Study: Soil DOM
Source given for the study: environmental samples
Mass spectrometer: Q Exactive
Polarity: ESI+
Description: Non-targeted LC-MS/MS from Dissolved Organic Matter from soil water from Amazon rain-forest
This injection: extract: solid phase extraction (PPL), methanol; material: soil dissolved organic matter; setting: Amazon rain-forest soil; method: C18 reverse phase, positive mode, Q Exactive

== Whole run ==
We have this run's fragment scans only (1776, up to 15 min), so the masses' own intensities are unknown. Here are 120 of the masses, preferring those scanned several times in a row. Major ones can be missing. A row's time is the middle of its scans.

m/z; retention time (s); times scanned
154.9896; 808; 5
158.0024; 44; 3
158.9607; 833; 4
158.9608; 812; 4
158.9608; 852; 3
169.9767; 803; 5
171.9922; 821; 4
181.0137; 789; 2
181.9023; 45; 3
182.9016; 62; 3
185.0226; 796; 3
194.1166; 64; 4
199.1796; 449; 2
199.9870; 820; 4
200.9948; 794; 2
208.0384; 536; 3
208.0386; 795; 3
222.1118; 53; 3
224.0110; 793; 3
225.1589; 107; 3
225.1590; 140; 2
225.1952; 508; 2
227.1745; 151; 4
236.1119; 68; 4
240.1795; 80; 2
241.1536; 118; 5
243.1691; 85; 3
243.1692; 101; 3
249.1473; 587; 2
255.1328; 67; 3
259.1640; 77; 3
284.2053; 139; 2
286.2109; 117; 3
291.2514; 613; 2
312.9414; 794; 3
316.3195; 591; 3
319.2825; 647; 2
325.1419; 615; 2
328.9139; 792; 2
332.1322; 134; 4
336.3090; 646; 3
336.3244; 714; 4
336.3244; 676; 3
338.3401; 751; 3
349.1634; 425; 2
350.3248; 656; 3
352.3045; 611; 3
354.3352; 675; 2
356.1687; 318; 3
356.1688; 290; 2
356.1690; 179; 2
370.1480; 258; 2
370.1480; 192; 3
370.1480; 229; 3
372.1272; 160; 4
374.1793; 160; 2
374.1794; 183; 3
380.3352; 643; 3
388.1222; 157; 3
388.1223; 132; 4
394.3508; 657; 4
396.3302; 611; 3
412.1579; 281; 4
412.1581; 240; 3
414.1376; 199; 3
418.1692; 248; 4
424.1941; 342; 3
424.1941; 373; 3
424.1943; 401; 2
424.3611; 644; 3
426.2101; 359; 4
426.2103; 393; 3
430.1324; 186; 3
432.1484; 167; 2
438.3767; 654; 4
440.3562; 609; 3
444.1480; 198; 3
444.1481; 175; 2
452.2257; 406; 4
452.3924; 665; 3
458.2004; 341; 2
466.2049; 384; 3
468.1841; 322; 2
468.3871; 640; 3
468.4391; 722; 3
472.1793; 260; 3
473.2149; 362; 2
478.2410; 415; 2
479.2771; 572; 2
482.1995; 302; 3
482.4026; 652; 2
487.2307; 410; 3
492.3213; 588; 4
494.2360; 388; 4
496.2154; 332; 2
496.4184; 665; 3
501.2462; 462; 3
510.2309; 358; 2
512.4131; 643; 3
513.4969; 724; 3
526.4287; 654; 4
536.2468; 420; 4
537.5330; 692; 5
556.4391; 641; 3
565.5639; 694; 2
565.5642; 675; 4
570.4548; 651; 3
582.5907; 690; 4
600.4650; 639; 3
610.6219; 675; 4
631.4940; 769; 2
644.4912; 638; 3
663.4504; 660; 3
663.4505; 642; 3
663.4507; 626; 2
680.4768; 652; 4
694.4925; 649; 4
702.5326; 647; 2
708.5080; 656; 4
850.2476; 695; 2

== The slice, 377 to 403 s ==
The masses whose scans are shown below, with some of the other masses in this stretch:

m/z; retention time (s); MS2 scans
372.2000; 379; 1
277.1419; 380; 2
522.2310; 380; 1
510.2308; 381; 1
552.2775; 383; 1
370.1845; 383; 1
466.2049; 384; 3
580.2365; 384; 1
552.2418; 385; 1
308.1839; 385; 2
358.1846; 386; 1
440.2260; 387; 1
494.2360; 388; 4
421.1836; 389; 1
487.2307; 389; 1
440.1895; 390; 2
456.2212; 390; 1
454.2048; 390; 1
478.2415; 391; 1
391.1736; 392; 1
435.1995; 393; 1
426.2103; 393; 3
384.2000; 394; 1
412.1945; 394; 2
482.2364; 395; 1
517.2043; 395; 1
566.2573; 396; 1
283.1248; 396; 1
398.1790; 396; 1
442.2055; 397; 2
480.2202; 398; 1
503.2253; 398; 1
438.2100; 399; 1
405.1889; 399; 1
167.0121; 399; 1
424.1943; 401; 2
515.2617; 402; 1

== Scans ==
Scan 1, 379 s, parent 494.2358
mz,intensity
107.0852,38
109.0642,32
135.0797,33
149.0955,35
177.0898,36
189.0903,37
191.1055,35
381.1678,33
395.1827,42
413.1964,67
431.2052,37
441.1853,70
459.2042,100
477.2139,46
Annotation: Best ion formula, uncertain: C25H36NO9+.
Peak formulas, by exact mass: 107.0852 C8H11+ | 109.0642 C7H9O+ | 135.0797 C9H11O+ | 149.0955 C10H13O+ | 177.0898 C11H13O2+ | 189.0903 C12H13O2+ | 191.1055 C12H15O2+ | 381.1678 C23H25O5+ | 395.1827 C24H27O5+ | 431.2052 C24H31O7+

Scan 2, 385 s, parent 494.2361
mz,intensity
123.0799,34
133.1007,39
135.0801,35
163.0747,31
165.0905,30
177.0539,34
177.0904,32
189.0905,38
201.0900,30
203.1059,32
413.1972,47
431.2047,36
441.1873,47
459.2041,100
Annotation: Best ion formula, uncertain: C25H36NO9+.
Peak formulas, by exact mass: 123.0799 C8H11O+ | 133.1007 C10H13+ | 135.0801 C9H11O+ | 163.0747 C10H11O2+ | 165.0905 C10H13O2+ | 177.0539 C10H9O3+ | 177.0904 C11H13O2+ | 189.0905 C12H13O2+ | 201.0900 C13H13O2+ | 203.1059 C13H15O2+ | 431.2047 C24H31O7+ | 441.1873 C25H29O7+

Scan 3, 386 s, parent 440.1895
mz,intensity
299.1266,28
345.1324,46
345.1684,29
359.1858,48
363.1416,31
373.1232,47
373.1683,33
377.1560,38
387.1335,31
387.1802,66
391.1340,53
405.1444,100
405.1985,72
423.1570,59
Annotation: C21H30NO9+; most likely C21H26O9 as [M+NH4]+. No structure assigned. This scan alone may not settle the call.
Peak formulas, by exact mass: 299.1266 C18H19O4+ | 345.1324 C19H21O6+ | 345.1684 C20H25O5+ | 363.1416 C19H23O7+

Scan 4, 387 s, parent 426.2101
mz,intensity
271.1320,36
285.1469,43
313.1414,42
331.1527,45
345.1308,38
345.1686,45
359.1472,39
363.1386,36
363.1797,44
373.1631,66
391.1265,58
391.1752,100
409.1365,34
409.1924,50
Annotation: C21H32NO8+; most likely C21H28O8 as [M+NH4]+. No structure assigned.
Peak formulas, by exact mass: 285.1469 C18H21O3+ | 313.1414 C19H21O4+ | 331.1527 C19H23O5+ | 345.1308 C19H21O6+ | 345.1686 C20H25O5+ | 359.1472 C20H23O6+ | 363.1797 C20H27O6+ | 373.1631 C21H25O6+ | 391.1752 C21H27O7+

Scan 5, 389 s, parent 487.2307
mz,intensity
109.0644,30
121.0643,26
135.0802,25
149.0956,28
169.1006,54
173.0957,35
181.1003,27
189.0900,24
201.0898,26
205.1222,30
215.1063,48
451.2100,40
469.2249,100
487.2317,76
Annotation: Best ion formula, uncertain: C27H35O8+.
Peak formulas, by exact mass: 109.0644 C7H9O+ | 121.0643 C8H9O+ | 135.0802 C9H11O+ | 149.0956 C10H13O+ | 169.1006 C13H13+ | 173.0957 C12H13O+ | 181.1003 C14H13+ | 189.0900 C12H13O2+ | 201.0898 C13H13O2+ | 205.1222 C13H17O2+ | 215.1063 C14H15O2+ | 451.2100 C27H31O6+ | 487.2317 C27H35O8+ precursor

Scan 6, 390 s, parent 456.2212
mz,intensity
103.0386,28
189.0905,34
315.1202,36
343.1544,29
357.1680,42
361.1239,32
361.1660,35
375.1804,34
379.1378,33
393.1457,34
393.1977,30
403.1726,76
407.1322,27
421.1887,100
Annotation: Best ion formula, uncertain: C22H34NO9+.
Peak formulas, by exact mass: 103.0386 C4H7O3+ | 189.0905 C12H13O2+ | 357.1680 C21H25O5+ | 379.1378 C19H23O8+ | 403.1726 C22H27O7+

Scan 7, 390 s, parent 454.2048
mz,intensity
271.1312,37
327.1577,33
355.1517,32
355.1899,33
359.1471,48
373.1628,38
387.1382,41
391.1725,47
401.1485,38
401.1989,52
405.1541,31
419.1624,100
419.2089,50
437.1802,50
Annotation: C22H32NO9+; most likely C22H28O9 as [M+NH4]+. No structure assigned.
Peak formulas, by exact mass: 271.1312 C17H19O3+ | 327.1577 C20H23O4+ | 355.1517 C21H23O5+ | 359.1471 C20H23O6+ | 373.1628 C21H25O6+ | 391.1725 C21H27O7+ | 405.1541 C21H25O8+ | 437.1802 C22H29O9+

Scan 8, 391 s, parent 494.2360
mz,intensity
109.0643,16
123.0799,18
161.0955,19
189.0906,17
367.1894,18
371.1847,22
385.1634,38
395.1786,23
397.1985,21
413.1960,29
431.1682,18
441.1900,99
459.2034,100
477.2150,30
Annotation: Best ion formula, uncertain: C25H36NO9+.
Peak formulas, by exact mass: 109.0643 C7H9O+ | 123.0799 C8H11O+ | 161.0955 C11H13O+ | 189.0906 C12H13O2+ | 367.1894 C23H27O4+ | 371.1847 C22H27O5+ | 385.1634 C22H25O6+ | 397.1985 C24H29O5+ | 413.1960 C24H29O6+ | 431.1682 C23H27O8+ | 441.1900 C25H29O7+

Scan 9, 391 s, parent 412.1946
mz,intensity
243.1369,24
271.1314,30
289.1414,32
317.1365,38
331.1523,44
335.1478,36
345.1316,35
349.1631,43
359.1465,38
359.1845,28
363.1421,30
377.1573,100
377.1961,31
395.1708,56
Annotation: C20H30NO8+; most likely C20H26O8 as [M+NH4]+. No structure assigned. This scan alone may not settle the call.
Peak formulas, by exact mass: 243.1369 C16H19O2+ | 271.1314 C17H19O3+ | 289.1414 C17H21O4+ | 317.1365 C18H21O5+ | 331.1523 C19H23O5+ | 335.1478 C18H23O6+ | 345.1316 C19H21O6+ | 349.1631 C19H25O6+ | 359.1465 C20H23O6+ | 363.1421 C19H23O7+ | 377.1573 C20H25O7+

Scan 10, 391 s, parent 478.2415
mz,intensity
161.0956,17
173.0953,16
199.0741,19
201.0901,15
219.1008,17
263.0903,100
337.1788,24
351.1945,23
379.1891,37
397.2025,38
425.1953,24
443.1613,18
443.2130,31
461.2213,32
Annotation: Best ion formula, uncertain: C25H36NO8+.
Peak formulas, by exact mass: 161.0956 C11H13O+ | 173.0953 C12H13O+ | 199.0741 C13H11O2+ | 201.0901 C13H13O2+ | 219.1008 C13H15O3+ | 263.0903 C14H15O5+ | 337.1788 C22H25O3+ | 351.1945 C23H27O3+ | 379.1891 C24H27O4+ | 425.1953 C25H29O6+

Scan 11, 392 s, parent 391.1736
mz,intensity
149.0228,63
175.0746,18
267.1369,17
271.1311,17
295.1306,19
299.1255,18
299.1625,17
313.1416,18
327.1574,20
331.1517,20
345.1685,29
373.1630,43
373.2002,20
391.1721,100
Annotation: Comes out with scan 4, and the two masses fit one molecule, C21H28O8, as [M+NH4]+ there and [M+H-H2O]+ here. That would make the ion C21H27O7+.
Peak formulas, by exact mass: 149.0228 C8H5O3+ | 175.0746 C11H11O2+ | 267.1369 C18H19O2+ | 271.1311 C17H19O3+ | 295.1306 C19H19O3+ | 299.1255 C18H19O4+ | 299.1625 C19H23O3+ | 313.1416 C19H21O4+ | 327.1574 C20H23O4+ | 331.1517 C19H23O5+ | 345.1685 C20H25O5+ | 373.1630 C21H25O6+ | 391.1721 C21H27O7+ precursor

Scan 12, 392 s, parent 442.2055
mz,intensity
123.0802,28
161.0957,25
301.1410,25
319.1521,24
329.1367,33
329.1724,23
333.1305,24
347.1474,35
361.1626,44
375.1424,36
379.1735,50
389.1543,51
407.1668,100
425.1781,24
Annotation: C21H32NO9+; most likely C21H28O9 as [M+NH4]+. No structure assigned.
Peak formulas, by exact mass: 123.0802 C8H11O+ | 161.0957 C11H13O+ | 301.1410 C18H21O4+ | 319.1521 C18H23O5+ | 329.1367 C19H21O5+ | 329.1724 C20H25O4+ | 333.1305 C18H21O6+ | 347.1474 C19H23O6+ | 361.1626 C20H25O6+ | 375.1424 C20H23O7+ | 379.1735 C20H27O7+ | 407.1668 C21H27O8+ | 425.1781 C21H29O9+

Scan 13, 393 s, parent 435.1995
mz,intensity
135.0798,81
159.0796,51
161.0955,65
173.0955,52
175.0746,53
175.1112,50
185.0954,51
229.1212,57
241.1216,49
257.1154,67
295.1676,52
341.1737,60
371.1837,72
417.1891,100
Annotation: Ion formula C23H31O8+; adduct and structure open.
Peak formulas, by exact mass: 135.0798 C9H11O+ | 159.0796 C11H11O+ | 161.0955 C11H13O+ | 173.0955 C12H13O+ | 175.0746 C11H11O2+ | 175.1112 C12H15O+ | 185.0954 C13H13O+ | 229.1212 C15H17O2+ | 241.1216 C16H17O2+ | 257.1154 C16H17O3+ | 295.1676 C20H23O2+ | 341.1737 C21H25O4+ | 371.1837 C22H27O5+ | 417.1891 C23H29O7+

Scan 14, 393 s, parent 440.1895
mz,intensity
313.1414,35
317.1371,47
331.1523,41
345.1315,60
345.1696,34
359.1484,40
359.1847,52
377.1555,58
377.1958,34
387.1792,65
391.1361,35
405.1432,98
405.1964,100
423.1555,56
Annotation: No confident formula. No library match.

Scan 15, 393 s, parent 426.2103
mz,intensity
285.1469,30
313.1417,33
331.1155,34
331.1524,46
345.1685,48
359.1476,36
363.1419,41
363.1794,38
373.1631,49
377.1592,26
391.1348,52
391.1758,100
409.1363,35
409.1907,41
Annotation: C21H32NO8+; most likely C21H28O8 as [M+NH4]+. No structure assigned. Class: Prenol lipids.
Peak formulas, by exact mass: 285.1469 C18H21O3+ | 313.1417 C19H21O4+ | 331.1155 C18H19O6+ | 331.1524 C19H23O5+ | 345.1685 C20H25O5+ | 359.1476 C20H23O6+ | 363.1419 C19H23O7+ | 363.1794 C20H27O6+ | 373.1631 C21H25O6+ | 377.1592 C20H25O7+

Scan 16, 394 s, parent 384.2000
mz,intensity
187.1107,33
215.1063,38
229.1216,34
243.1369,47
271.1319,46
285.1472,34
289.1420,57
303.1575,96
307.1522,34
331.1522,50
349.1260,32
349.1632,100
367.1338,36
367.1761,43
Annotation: C19H30NO7+; most likely C19H26O7 as [M+NH4]+. No structure assigned.
Peak formulas, by exact mass: 187.1107 C13H15O+ | 243.1369 C16H19O2+ | 271.1319 C17H19O3+ | 285.1472 C18H21O3+ | 289.1420 C17H21O4+ | 303.1575 C18H23O4+ | 307.1522 C17H23O5+ | 331.1522 C19H23O5+ | 349.1632 C19H25O6+

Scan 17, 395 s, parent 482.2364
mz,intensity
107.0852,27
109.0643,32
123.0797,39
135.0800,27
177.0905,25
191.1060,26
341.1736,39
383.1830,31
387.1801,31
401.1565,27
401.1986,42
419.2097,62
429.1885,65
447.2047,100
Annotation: C24H36NO9+; most likely C24H32O9 as [M+NH4]+. No structure assigned. This scan alone may not settle the call.
Peak formulas, by exact mass: 107.0852 C8H11+ | 109.0643 C7H9O+ | 123.0797 C8H11O+ | 135.0800 C9H11O+ | 177.0905 C11H13O2+ | 191.1060 C12H15O2+ | 341.1736 C21H25O4+ | 383.1830 C23H27O5+ | 387.1801 C22H27O6+ | 401.1565 C22H25O7+ | 429.1885 C24H29O7+

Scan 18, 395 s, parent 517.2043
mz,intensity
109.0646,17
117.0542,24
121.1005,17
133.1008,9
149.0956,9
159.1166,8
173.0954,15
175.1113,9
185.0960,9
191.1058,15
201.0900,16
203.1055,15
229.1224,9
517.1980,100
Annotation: Ranked ion formulas (unconfirmed): C27H33O10+ 0.84. If C27H33O10+: peaks explained: 229.1224 C15H17O2+, 203.1055 C13H15O2+, 201.0900 C13H13O2+, 191.1058 C12H15O2+, 185.0960 C13H13O+, 175.1113 C12H15O+, 173.0954 C12H13O+, 159.1166 C12H15+, 149.0956 C10H13O+, 133.1008 C10H13+, 121.1005 C9H13+, 117.0542 C5H9O3+, 109.0646 C7H9O+. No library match.

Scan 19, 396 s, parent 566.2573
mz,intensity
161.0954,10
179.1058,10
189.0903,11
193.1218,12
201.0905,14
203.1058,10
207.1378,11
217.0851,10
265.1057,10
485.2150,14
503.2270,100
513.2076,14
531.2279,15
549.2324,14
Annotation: Best ion formula, uncertain: C28H40NO11+.
Peak formulas, by exact mass: 161.0954 C11H13O+ | 179.1058 C11H15O2+ | 189.0903 C12H13O2+ | 193.1218 C12H17O2+ | 201.0905 C13H13O2+ | 203.1058 C13H15O2+ | 207.1378 C13H19O2+ | 217.0851 C13H13O3+ | 265.1057 C14H17O5+ | 485.2150 C27H33O8+ | 503.2270 C27H35O9+ | 513.2076 C28H33O9+ | 549.2324 C28H37O11+

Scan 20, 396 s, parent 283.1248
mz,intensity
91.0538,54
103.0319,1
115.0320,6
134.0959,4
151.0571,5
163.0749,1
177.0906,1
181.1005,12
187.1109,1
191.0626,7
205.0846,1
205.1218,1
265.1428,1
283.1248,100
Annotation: Ion formula C17H19N2S+; adduct and structure open. Class: Benzene and substituted derivatives.
Peak formulas, by exact mass: 91.0538 C7H7+ | 115.0320 C4H7N2S+ | 134.0959 C9H12N+ | 151.0571 C9H11S+ | 181.1005 C14H13+ | 191.0626 C10H11N2S+ | 283.1248 C17H19N2S+ precursor

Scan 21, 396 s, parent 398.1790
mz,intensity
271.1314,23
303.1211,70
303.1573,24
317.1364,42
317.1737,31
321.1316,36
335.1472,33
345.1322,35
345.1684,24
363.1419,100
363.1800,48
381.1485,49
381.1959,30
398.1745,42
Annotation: C19H28NO8+; most likely C19H24O8 as [M+NH4]+. No structure assigned.
Peak formulas, by exact mass: 271.1314 C17H19O3+ | 303.1211 C17H19O5+ | 303.1573 C18H23O4+ | 317.1364 C18H21O5+ | 321.1316 C17H21O6+ | 335.1472 C18H23O6+ | 345.1322 C19H21O6+ | 363.1419 C19H23O7+

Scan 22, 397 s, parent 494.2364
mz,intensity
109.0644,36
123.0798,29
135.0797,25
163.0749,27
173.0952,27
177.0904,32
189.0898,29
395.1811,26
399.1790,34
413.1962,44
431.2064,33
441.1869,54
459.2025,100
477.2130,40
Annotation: C25H36NO9+; most likely C25H32O9 as [M+NH4]+. No structure assigned.
Peak formulas, by exact mass: 109.0644 C7H9O+ | 123.0798 C8H11O+ | 135.0797 C9H11O+ | 163.0749 C10H11O2+ | 173.0952 C12H13O+ | 177.0904 C11H13O2+ | 189.0898 C12H13O2+ | 399.1790 C23H27O6+ | 431.2064 C24H31O7+

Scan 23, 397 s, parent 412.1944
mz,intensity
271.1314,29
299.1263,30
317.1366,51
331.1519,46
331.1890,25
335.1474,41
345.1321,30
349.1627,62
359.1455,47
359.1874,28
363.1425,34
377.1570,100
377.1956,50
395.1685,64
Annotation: C20H30NO8+; most likely C20H26O8 as [M+NH4]+. No structure assigned.
Peak formulas, by exact mass: 271.1314 C17H19O3+ | 299.1263 C18H19O4+ | 317.1366 C18H21O5+ | 331.1519 C19H23O5+ | 335.1474 C18H23O6+ | 345.1321 C19H21O6+ | 349.1627 C19H25O6+ | 363.1425 C19H23O7+ | 377.1570 C20H25O7+ | 395.1685 C20H27O8+

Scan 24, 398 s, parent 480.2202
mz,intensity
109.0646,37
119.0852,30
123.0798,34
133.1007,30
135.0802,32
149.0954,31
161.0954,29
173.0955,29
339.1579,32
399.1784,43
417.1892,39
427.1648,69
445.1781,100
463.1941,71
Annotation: C24H34NO9+; most likely C24H30O9 as [M+NH4]+. No structure assigned.
Peak formulas, by exact mass: 109.0646 C7H9O+ | 119.0852 C9H11+ | 123.0798 C8H11O+ | 133.1007 C10H13+ | 135.0802 C9H11O+ | 149.0954 C10H13O+ | 161.0954 C11H13O+ | 173.0955 C12H13O+ | 339.1579 C21H23O4+ | 399.1784 C23H27O6+ | 417.1892 C23H29O7+ | 463.1941 C24H31O9+

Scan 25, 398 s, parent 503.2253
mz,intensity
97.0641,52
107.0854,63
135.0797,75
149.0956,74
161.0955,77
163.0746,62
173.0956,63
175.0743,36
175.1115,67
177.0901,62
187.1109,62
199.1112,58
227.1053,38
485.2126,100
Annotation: Small ions: 149.0956 C10H13O+, 135.0797 C9H11O+, 107.0854 C8H11+. No confident formula. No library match.

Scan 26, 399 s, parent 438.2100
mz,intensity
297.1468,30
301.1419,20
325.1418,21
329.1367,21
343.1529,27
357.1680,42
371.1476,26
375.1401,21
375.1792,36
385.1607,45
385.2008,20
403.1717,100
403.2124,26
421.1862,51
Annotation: C22H32NO8+; most likely C22H28O8 as [M+NH4]+. No structure assigned.
Peak formulas, by exact mass: 297.1468 C19H21O3+ | 301.1419 C18H21O4+ | 325.1418 C20H21O4+ | 329.1367 C19H21O5+ | 343.1529 C20H23O5+ | 357.1680 C21H25O5+ | 371.1476 C21H23O6+ | 375.1792 C21H27O6+ | 403.1717 C22H27O7+

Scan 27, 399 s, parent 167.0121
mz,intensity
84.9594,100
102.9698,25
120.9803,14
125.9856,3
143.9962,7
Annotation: Likely inorganic or metal-containing ion.

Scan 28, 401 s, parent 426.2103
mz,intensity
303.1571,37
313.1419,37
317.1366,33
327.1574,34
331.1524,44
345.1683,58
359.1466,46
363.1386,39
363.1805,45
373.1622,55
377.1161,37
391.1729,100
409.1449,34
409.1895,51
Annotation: C21H32NO8+; most likely C21H28O8 as [M+NH4]+. No structure assigned.
Peak formulas, by exact mass: 303.1571 C18H23O4+ | 313.1419 C19H21O4+ | 317.1366 C18H21O5+ | 327.1574 C20H23O4+ | 331.1524 C19H23O5+ | 345.1683 C20H25O5+ | 359.1466 C20H23O6+ | 373.1622 C21H25O6+ | 391.1729 C21H27O7+

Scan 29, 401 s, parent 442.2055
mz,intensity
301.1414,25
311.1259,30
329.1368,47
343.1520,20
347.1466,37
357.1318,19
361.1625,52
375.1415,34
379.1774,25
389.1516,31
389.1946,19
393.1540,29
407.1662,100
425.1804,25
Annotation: C21H32NO9+; most likely C21H28O9 as [M+NH4]+. No structure assigned.
Peak formulas, by exact mass: 301.1414 C18H21O4+ | 311.1259 C19H19O4+ | 329.1368 C19H21O5+ | 343.1520 C20H23O5+ | 347.1466 C19H23O6+ | 357.1318 C20H21O6+ | 361.1625 C20H25O6+ | 375.1415 C20H23O7+ | 393.1540 C20H25O8+ | 425.1804 C21H29O9+

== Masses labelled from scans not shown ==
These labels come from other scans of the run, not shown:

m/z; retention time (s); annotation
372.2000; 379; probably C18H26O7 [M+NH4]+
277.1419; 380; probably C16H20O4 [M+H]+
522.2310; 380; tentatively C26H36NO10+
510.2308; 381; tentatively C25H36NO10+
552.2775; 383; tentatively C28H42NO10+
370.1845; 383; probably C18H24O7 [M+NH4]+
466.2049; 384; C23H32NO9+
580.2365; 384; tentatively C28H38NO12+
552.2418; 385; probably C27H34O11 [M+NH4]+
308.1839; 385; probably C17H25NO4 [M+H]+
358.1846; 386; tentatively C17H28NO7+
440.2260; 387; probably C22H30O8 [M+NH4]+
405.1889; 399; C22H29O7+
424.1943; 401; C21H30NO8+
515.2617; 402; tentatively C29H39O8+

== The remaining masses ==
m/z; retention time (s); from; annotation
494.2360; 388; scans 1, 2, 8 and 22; probably C25H32O9 [M+NH4]+
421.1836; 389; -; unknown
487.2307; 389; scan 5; tentatively C27H35O8+
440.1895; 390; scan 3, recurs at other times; probably C21H26O9 [M+NH4]+ (perhaps background, or a peak's tail)
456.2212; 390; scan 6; tentatively C22H34NO9+
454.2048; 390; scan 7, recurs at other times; probably C22H28O9 [M+NH4]+ (perhaps background, or a peak's tail)
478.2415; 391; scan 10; tentatively C25H36NO8+
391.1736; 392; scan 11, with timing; probably [M+H-H2O]+ of the molecule that gives 426.2103 (C21H28O8)
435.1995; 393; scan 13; C23H31O8+
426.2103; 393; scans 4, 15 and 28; probably C21H28O8 [M+NH4]+
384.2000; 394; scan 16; probably C19H26O7 [M+NH4]+
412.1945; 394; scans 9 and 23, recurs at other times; probably C20H26O8 [M+NH4]+ (perhaps background, or a peak's tail)
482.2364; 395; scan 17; probably C24H32O9 [M+NH4]+
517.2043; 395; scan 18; unknown
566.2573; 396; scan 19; tentatively C28H40NO11+
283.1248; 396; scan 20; C17H19N2S+
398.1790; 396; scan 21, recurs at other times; probably C19H24O8 [M+NH4]+ (perhaps background, or a peak's tail)
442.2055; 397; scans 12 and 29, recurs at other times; probably C21H28O9 [M+NH4]+ (perhaps background, or a peak's tail)
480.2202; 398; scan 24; probably C24H30O9 [M+NH4]+
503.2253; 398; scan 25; unknown
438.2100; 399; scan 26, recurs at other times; probably C22H28O8 [M+NH4]+ (perhaps background, or a peak's tail)
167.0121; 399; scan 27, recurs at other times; probably an inorganic or metal-containing ion (perhaps background, or a peak's tail)

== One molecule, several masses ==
- At 393 s, 2 masses probably come from one molecule, C21H28O8: 426.2103 [M+NH4]+ and 391.1736 [M+H-H2O]+.